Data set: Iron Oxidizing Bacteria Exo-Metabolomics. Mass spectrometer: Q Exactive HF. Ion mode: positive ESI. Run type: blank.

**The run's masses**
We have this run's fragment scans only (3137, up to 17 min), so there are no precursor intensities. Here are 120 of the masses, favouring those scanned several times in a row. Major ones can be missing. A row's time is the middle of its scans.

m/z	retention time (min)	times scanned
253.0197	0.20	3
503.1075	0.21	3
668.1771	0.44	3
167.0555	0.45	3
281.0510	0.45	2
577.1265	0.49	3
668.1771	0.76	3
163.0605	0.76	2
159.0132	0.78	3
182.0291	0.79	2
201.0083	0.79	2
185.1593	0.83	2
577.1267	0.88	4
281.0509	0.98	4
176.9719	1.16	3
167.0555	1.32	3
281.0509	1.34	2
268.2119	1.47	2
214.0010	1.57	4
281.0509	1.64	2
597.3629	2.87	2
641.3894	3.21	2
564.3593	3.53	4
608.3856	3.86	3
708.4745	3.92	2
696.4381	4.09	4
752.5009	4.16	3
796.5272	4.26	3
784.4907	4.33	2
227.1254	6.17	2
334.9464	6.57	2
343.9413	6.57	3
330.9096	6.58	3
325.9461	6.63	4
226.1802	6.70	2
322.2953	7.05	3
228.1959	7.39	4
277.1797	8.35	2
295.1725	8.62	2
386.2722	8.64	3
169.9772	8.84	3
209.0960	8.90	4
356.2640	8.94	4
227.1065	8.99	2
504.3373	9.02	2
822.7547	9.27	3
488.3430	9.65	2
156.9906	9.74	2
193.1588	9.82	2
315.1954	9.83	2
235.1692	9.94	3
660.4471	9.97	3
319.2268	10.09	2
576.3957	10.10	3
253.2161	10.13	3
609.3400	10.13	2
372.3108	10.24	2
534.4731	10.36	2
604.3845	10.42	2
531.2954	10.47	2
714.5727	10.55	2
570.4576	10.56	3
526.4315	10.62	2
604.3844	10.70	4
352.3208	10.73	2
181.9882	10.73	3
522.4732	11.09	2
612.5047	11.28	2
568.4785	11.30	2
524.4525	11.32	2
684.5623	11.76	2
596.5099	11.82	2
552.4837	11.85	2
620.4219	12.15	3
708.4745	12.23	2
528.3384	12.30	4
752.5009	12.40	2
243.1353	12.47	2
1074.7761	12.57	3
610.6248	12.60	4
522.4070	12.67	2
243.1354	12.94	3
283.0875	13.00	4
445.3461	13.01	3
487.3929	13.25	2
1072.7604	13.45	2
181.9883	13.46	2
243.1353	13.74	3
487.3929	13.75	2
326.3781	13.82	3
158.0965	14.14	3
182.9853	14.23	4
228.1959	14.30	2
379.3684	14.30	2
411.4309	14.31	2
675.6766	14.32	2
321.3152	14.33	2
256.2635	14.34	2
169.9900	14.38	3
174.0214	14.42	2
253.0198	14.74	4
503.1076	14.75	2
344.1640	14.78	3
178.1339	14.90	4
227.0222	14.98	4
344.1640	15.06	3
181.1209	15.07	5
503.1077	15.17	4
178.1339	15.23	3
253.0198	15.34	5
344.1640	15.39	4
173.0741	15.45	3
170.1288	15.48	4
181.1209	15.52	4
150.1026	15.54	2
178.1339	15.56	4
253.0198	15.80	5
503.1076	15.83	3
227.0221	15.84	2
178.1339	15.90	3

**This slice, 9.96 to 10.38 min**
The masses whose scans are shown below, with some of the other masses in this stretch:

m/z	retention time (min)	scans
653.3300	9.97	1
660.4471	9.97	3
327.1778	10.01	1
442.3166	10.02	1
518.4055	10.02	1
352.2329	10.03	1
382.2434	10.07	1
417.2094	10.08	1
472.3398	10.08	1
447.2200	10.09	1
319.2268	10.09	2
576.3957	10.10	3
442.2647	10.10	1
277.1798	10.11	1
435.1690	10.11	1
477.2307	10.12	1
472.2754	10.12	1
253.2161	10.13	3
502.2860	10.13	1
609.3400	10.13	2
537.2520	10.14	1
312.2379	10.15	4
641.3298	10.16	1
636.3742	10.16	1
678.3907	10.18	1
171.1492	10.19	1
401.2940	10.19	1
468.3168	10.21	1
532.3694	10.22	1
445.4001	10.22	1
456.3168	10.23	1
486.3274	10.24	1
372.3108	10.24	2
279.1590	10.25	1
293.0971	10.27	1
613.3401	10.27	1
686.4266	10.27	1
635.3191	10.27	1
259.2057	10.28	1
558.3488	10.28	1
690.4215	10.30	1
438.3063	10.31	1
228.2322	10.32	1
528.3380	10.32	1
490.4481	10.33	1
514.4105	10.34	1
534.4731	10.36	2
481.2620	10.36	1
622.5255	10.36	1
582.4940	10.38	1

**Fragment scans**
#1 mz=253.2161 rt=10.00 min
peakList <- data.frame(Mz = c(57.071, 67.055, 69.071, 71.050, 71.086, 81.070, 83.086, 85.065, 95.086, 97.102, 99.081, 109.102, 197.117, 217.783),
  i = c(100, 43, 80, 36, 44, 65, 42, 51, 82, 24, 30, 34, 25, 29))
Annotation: Composition C16H29O2+; not identified further. Likely class: Fatty Acyls.
Peak formulas, by exact mass:
m/z 109.102 C8H13+
m/z 99.081 C6H11O+
m/z 97.102 C7H13+
m/z 95.086 C7H11+
m/z 85.065 C5H9O+
m/z 83.086 C6H11+
m/z 81.070 C6H9+
m/z 71.086 C5H11+
m/z 71.050 C4H7O+
m/z 69.071 C5H9+
m/z 67.055 C5H7+
m/z 57.071 C4H9+

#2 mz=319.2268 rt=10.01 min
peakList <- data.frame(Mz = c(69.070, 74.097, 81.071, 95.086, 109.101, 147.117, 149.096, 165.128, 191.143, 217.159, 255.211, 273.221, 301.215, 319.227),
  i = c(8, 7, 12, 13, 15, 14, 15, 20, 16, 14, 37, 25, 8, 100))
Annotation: C20H31O3+; most likely C20H30O3 as [M+H]+. No structure assigned. Likely class: Prenol lipids.
Peak formulas, by exact mass:
m/z 319.227 C20H31O3+ precursor
m/z 255.211 C19H27+ loss of CH2O2 + H2O
m/z 217.159 C15H21O+
m/z 191.143 C13H19O+
m/z 165.128 C11H17O+
m/z 149.096 C10H13O+
m/z 147.117 C11H15+
m/z 109.101 C8H13+
m/z 95.086 C7H11+
m/z 81.071 C6H9+
m/z 69.070 C5H9+

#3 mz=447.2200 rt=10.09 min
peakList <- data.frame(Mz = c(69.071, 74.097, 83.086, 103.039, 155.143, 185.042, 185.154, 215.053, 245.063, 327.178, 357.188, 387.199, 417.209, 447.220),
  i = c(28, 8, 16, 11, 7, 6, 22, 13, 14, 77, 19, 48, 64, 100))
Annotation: Low-mass fragments fit 155.143 C10H19O+, 103.039 C4H7O3+, 83.086 C6H11+, 74.097 C4H12N+, 69.071 C5H9+. No formula scored well. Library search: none.

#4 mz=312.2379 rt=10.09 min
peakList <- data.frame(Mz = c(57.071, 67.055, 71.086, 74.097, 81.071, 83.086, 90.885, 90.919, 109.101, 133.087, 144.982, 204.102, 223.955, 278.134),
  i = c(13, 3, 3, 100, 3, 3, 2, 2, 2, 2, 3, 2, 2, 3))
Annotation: Tentative composition C14H34NO6+. The call may need more than this one scan.
Peak formulas, by exact mass:
m/z 57.071 C4H9+

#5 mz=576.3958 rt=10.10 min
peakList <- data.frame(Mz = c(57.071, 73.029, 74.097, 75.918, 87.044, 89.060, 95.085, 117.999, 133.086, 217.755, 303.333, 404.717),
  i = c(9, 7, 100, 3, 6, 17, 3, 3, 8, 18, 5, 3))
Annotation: Low-mass fragments fit 89.060 C4H9O2+, 87.044 C4H7O2+, 74.097 C4H12N+, 73.029 C3H5O2+, 57.071 C4H9+. Often a marker: 89.060 (polyethylene glycol unit); isomers are possible. No formula scored well. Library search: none.

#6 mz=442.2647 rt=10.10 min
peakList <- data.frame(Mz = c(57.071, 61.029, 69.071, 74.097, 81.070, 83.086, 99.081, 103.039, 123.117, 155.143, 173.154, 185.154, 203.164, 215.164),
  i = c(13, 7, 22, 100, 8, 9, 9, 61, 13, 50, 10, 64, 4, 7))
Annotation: Ranked ion formulas (unconfirmed): C19H40NO10+, score 0.89. If C19H40NO10+: assigned product ions: 215.164 C12H23O3+, 185.154 C11H21O2+, 173.154 C10H21O2+, 155.143 C10H19O+, 123.117 C9H15+, 103.039 C4H7O3+, 99.081 C6H11O+, 83.086 C6H11+, 81.070 C6H9+, 69.071 C5H9+, 61.029 C2H5O2+, 57.071 C4H9+. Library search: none.

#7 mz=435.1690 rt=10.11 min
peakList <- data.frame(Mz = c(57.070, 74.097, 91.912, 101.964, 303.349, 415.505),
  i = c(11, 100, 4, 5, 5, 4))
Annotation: Low-mass fragments fit 74.097 C4H12N+, 57.070 C4H9+. No formula scored well. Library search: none.

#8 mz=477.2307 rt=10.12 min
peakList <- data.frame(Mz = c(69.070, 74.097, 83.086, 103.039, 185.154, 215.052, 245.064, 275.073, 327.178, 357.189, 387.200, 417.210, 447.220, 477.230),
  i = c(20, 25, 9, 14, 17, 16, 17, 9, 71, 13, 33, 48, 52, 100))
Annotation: Tentative composition C20H38NaO11+.
Peak formulas, by exact mass:
m/z 477.230 C20H38NaO11+ precursor
m/z 417.210 C18H34NaO9+ loss of C2H4O2
m/z 387.200 C17H32NaO8+ loss of C3H6O3
m/z 357.189 C16H30NaO7+
m/z 245.064 C8H14NaO7+
m/z 185.154 C11H21O2+
m/z 103.039 C4H7O3+
m/z 83.086 C6H11+
m/z 69.070 C5H9+

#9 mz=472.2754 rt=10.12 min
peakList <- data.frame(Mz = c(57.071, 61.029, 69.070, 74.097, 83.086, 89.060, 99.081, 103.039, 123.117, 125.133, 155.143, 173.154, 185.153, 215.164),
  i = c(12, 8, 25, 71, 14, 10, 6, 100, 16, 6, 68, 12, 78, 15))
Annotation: Composition C20H42NO11+; not identified further.
Peak formulas, by exact mass:
m/z 215.164 C12H23O3+
m/z 185.153 C11H21O2+
m/z 173.154 C10H21O2+
m/z 155.143 C10H19O+
m/z 125.133 C9H17+
m/z 123.117 C9H15+
m/z 103.039 C4H7O3+
m/z 99.081 C6H11O+
m/z 89.060 C4H9O2+
m/z 83.086 C6H11+
m/z 69.070 C5H9+
m/z 61.029 C2H5O2+
m/z 57.071 C4H9+

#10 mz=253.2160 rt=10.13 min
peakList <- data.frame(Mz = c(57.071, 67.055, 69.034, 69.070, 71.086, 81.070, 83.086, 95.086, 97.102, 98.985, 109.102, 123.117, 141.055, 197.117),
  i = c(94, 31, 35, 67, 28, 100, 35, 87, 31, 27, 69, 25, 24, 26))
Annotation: Composition C16H29O2+; not identified further. Likely class: Fatty Acyls.
Peak formulas, by exact mass:
m/z 123.117 C9H15+
m/z 109.102 C8H13+
m/z 97.102 C7H13+
m/z 95.086 C7H11+
m/z 83.086 C6H11+
m/z 81.070 C6H9+
m/z 71.086 C5H11+
m/z 69.070 C5H9+
m/z 69.034 C4H5O+
m/z 67.055 C5H7+
m/z 57.071 C4H9+

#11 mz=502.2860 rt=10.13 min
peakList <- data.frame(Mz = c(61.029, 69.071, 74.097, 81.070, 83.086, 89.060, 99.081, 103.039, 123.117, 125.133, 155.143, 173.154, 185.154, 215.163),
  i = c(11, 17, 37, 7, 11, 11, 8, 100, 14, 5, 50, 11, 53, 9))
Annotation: Composition C21H44NO12+; not identified further.
Peak formulas, by exact mass:
m/z 185.154 C11H21O2+
m/z 173.154 C10H21O2+
m/z 155.143 C10H19O+
m/z 125.133 C9H17+
m/z 123.117 C9H15+
m/z 103.039 C4H7O3+
m/z 99.081 C6H11O+
m/z 89.060 C4H9O2+
m/z 83.086 C6H11+
m/z 81.070 C6H9+
m/z 69.071 C5H9+
m/z 61.029 C2H5O2+

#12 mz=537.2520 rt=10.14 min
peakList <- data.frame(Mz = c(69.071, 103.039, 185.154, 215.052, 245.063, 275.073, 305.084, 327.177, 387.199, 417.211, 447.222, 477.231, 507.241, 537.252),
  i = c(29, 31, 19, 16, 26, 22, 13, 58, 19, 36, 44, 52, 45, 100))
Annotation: Tentative composition C22H42NaO13+.
Peak formulas, by exact mass:
m/z 537.252 C22H42NaO13+ precursor
m/z 477.231 C20H38NaO11+ loss of C2H4O2
m/z 447.222 C19H36NaO10+ loss of C3H6O3
m/z 417.211 C18H34NaO9+
m/z 387.199 C17H32NaO8+
m/z 185.154 C11H21O2+
m/z 103.039 C4H7O3+
m/z 69.071 C5H9+

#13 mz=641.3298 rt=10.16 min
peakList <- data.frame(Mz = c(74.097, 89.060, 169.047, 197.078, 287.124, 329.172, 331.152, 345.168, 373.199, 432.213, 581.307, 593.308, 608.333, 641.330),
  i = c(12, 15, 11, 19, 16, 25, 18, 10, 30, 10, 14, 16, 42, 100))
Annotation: Tentative composition C34H50NaO10+.

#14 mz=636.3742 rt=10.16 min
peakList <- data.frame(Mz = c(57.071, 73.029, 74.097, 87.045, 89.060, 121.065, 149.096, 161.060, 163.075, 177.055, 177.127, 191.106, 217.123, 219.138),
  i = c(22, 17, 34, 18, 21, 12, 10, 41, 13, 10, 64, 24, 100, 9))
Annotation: Tentative composition C34H54NO10+.
Peak formulas, by exact mass:
m/z 219.138 C14H19O2+
m/z 217.123 C14H17O2+
m/z 191.106 C12H15O2+
m/z 177.127 C12H17O+
m/z 177.055 C10H9O3+
m/z 163.075 C10H11O2+
m/z 161.060 C10H9O2+
m/z 149.096 C10H13O+
m/z 121.065 C8H9O+
m/z 87.045 C4H7O2+
m/z 73.029 C3H5O2+
m/z 57.071 C4H9+

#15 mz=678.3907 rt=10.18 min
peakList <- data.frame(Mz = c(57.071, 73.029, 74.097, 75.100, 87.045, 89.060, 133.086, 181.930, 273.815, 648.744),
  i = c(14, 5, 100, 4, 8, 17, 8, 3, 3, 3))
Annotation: Low-mass fragments fit 89.060 C4H9O2+, 87.045 C4H7O2+, 74.097 C4H12N+, 73.029 C3H5O2+. Often a marker: 89.060 (polyethylene glycol unit); isomers are possible. Ranked ion formulas (unconfirmed): C29H60NO16+, score 0.27. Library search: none.

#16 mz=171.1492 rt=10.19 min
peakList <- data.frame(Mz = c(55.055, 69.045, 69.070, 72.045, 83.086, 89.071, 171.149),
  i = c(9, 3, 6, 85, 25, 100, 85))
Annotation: C9H19N2O+; most likely C9H18N2O as [M+H]+. No structure assigned.
Peak formulas, by exact mass:
m/z 171.149 C9H19N2O+ precursor
m/z 89.071 C3H9N2O+ loss of C6H10
m/z 83.086 C6H11+ loss of C3H8N2O
m/z 72.045 C3H6NO+ loss of C6H13N
m/z 69.070 C5H9+
m/z 55.055 C4H7+
Structure candidates for C9H18N2O [M+H]+, most likely first:
3-Cyclohexyl-1,1-dimethylurea, CN(C)C(=O)NC1CCCCC1 (14%)
other (86%)

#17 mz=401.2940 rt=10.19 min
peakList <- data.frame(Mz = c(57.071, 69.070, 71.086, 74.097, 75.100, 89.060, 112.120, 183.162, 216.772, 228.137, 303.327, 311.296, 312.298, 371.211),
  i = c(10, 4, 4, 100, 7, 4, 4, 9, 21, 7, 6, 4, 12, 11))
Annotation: Low-mass fragments fit 74.097 C4H12N+, 57.071 C4H9+. No formula scored well. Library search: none.

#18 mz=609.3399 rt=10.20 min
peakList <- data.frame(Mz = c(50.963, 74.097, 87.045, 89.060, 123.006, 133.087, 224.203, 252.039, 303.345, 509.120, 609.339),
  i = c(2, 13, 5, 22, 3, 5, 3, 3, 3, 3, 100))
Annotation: Tentative composition C34H50NaO8+.
Peak formulas, by exact mass:
m/z 609.339 C34H50NaO8+ precursor
m/z 252.039 C13H9NaO4+•
m/z 123.006 C4H4NaO3+
m/z 87.045 C4H7O2+

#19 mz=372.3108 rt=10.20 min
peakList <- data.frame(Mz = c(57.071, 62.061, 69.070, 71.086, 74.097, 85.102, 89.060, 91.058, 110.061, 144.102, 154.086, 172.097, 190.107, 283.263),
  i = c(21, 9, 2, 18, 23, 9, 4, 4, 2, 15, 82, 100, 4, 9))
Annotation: Composition C21H42NO4+; not identified further.
Peak formulas, by exact mass:
m/z 190.107 C8H16NO4+
m/z 172.097 C8H14NO3+
m/z 154.086 C8H12NO2+
m/z 144.102 C7H14NO2+
m/z 85.102 C6H13+
m/z 74.097 C4H12N+
m/z 71.086 C5H11+
m/z 62.061 C2H8NO+
m/z 57.071 C4H9+

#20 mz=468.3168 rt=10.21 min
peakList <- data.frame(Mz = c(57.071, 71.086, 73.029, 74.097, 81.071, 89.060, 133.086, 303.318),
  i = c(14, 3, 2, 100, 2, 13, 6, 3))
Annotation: Ranked ion formulas (unconfirmed): C22H46NO9+, score 0.89. If C22H46NO9+: fragments: 133.086 C6H13O3+, 89.060 C4H9O2+, 57.071 C4H9+. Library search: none.

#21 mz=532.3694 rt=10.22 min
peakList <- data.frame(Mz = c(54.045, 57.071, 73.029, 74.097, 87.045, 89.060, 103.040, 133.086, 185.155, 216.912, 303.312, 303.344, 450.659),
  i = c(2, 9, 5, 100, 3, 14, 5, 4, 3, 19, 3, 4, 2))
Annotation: Low-mass fragments fit 103.040 C4H7O3+, 89.060 C4H9O2+, 74.097 C4H12N+, 57.071 C4H9+. No formula scored well. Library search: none.

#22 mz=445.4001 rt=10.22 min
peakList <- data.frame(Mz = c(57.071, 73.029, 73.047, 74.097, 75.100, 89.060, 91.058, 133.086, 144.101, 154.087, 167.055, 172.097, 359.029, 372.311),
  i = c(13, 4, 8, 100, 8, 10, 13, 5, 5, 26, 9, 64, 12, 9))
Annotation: Ranked ion formulas (unconfirmed): C25H53N2O4+, score 0.69. If C25H53N2O4+: fragment formulas: 372.311 C21H42NO4+, 172.097 C8H14NO3+, 154.087 C8H12NO2+, 144.101 C7H14NO2+, 74.097 C4H12N+, 73.029 C3H5O2+, 57.071 C4H9+. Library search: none.

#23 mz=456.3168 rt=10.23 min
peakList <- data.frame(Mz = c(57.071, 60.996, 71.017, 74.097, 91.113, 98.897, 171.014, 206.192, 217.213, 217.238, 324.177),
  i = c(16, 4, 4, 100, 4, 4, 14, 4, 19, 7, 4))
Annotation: Low-mass fragments fit 74.097 C4H12N+. Ranked ion formulas (unconfirmed): C21H46NO9+, score 0.25. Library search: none.

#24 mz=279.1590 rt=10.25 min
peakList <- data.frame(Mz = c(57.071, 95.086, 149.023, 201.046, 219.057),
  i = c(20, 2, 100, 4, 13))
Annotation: C16H23O4+; most likely C16H22O4 as [M+H]+. No structure assigned.
Peak formulas, by exact mass:
m/z 149.023 C8H5O3+
m/z 57.071 C4H9+

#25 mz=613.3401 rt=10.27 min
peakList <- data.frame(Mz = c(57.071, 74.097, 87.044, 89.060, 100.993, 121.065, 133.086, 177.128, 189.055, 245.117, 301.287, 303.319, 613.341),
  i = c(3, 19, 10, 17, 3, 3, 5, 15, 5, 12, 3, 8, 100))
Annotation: Low-mass fragments fit 133.086 C6H13O3+, 121.065 C8H9O+, 89.060 C4H9O2+, 87.044 C4H7O2+, 74.097 C4H12N+, 57.071 C4H9+. Often a marker: 133.086 (polyethylene glycol unit), 89.060 (polyethylene glycol unit); isomers are possible. No formula scored well. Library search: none.

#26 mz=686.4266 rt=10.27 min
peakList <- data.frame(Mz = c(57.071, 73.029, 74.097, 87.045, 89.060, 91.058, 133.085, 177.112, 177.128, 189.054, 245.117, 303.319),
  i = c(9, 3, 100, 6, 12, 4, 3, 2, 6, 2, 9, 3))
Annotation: Low-mass fragments fit 89.060 C4H9O2+, 87.045 C4H7O2+, 74.097 C4H12N+. No formula scored well. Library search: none.

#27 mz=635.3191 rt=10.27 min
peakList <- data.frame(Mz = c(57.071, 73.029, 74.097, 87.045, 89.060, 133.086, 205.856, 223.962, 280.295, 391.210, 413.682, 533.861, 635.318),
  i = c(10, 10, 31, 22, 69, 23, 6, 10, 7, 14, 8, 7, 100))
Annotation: Low-mass fragments fit 133.086 C6H13O3+, 89.060 C4H9O2+, 87.045 C4H7O2+, 74.097 C4H12N+. Often a marker: 133.086 (polyethylene glycol unit), 89.060 (polyethylene glycol unit); isomers are possible. No formula scored well. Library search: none.

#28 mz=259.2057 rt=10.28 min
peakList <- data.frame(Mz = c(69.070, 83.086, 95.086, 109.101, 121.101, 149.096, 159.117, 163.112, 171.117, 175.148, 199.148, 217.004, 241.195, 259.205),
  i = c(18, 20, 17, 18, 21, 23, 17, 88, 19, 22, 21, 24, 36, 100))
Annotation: Composition C18H27O+; not identified further.
Peak formulas, by exact mass:
m/z 259.205 C18H27O+ precursor
m/z 241.195 C18H25+ loss of H2O
m/z 199.148 C15H19+ loss of C3H8O
m/z 175.148 C13H19+ loss of C5H8O
m/z 171.117 C13H15+ loss of C5H12O
m/z 163.112 C11H15O+ loss of C7H12
m/z 159.117 C12H15+
m/z 149.096 C10H13O+
m/z 121.101 C9H13+
m/z 109.101 C8H13+
m/z 95.086 C7H11+
m/z 83.086 C6H11+
m/z 69.070 C5H9+

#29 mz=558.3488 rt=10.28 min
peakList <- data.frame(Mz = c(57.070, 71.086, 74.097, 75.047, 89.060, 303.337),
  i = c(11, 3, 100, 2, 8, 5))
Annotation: Ranked ion formulas (unconfirmed): C25H52NO12+, score 0.54. If C25H52NO12+: fragment formulas: 89.060 C4H9O2+, 57.070 C4H9+. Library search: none.

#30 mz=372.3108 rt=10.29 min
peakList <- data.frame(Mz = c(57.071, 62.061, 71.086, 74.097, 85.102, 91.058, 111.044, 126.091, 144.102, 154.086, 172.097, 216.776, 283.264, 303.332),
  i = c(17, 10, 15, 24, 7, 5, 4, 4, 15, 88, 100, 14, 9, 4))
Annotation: Composition C21H42NO4+; not identified further.
Peak formulas, by exact mass:
m/z 283.264 C18H35O2+ loss of C3H7NO2
m/z 172.097 C8H14NO3+
m/z 154.086 C8H12NO2+
m/z 144.102 C7H14NO2+
m/z 126.091 C7H12NO+
m/z 85.102 C6H13+
m/z 74.097 C4H12N+
m/z 71.086 C5H11+
m/z 62.061 C2H8NO+
m/z 57.071 C4H9+

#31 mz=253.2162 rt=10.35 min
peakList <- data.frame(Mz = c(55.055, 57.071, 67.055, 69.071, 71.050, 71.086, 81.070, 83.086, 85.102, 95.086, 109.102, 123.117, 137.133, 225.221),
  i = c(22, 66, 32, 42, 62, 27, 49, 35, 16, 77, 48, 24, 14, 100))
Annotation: Composition C16H29O2+; not identified further. Likely class: Fatty Acyls.
Peak formulas, by exact mass:
m/z 225.221 C15H29O+ loss of CO
m/z 137.133 C10H17+
m/z 123.117 C9H15+
m/z 109.102 C8H13+
m/z 95.086 C7H11+
m/z 85.102 C6H13+
m/z 83.086 C6H11+
m/z 81.070 C6H9+
m/z 71.086 C5H11+
m/z 71.050 C4H7O+
m/z 69.071 C5H9+
m/z 67.055 C5H7+
m/z 57.071 C4H9+
m/z 55.055 C4H7+

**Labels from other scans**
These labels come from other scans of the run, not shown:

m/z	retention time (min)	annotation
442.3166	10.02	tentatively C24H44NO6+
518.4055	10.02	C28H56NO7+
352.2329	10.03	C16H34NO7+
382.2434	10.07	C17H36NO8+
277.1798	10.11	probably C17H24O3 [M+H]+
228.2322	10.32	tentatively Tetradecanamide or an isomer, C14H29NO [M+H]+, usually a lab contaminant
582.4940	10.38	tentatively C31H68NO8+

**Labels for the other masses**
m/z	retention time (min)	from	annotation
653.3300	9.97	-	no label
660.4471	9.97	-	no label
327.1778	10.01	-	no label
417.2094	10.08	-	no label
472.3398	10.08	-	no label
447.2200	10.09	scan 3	no label
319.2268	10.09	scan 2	probably C20H30O3 [M+H]+
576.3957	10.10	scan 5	no label
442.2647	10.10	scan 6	no label
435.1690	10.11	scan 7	no label
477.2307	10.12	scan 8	tentatively C20H38NaO11+
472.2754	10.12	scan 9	C20H42NO11+
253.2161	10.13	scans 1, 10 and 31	C16H29O2+
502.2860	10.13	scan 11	C21H44NO12+
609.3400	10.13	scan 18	tentatively C34H50NaO8+
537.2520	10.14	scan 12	tentatively C22H42NaO13+
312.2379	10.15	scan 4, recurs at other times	tentatively C14H34NO6+ (perhaps background, or a peak's tail)
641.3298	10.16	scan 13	tentatively C34H50NaO10+
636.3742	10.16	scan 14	tentatively C34H54NO10+
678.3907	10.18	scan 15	no label
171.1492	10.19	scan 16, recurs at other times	probably C9H18N2O [M+H]+ (perhaps background, or a peak's tail)
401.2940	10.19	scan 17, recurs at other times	no label (perhaps background, or a peak's tail)
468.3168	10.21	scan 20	no label
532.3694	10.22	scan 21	no label
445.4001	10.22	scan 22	no label
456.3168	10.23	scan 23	no label
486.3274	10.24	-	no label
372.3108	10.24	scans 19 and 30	C21H42NO4+
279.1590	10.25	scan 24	probably C16H22O4 [M+H]+
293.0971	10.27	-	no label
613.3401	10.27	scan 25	no label
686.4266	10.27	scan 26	no label
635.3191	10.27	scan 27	no label
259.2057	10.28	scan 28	C18H27O+
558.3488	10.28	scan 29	no label
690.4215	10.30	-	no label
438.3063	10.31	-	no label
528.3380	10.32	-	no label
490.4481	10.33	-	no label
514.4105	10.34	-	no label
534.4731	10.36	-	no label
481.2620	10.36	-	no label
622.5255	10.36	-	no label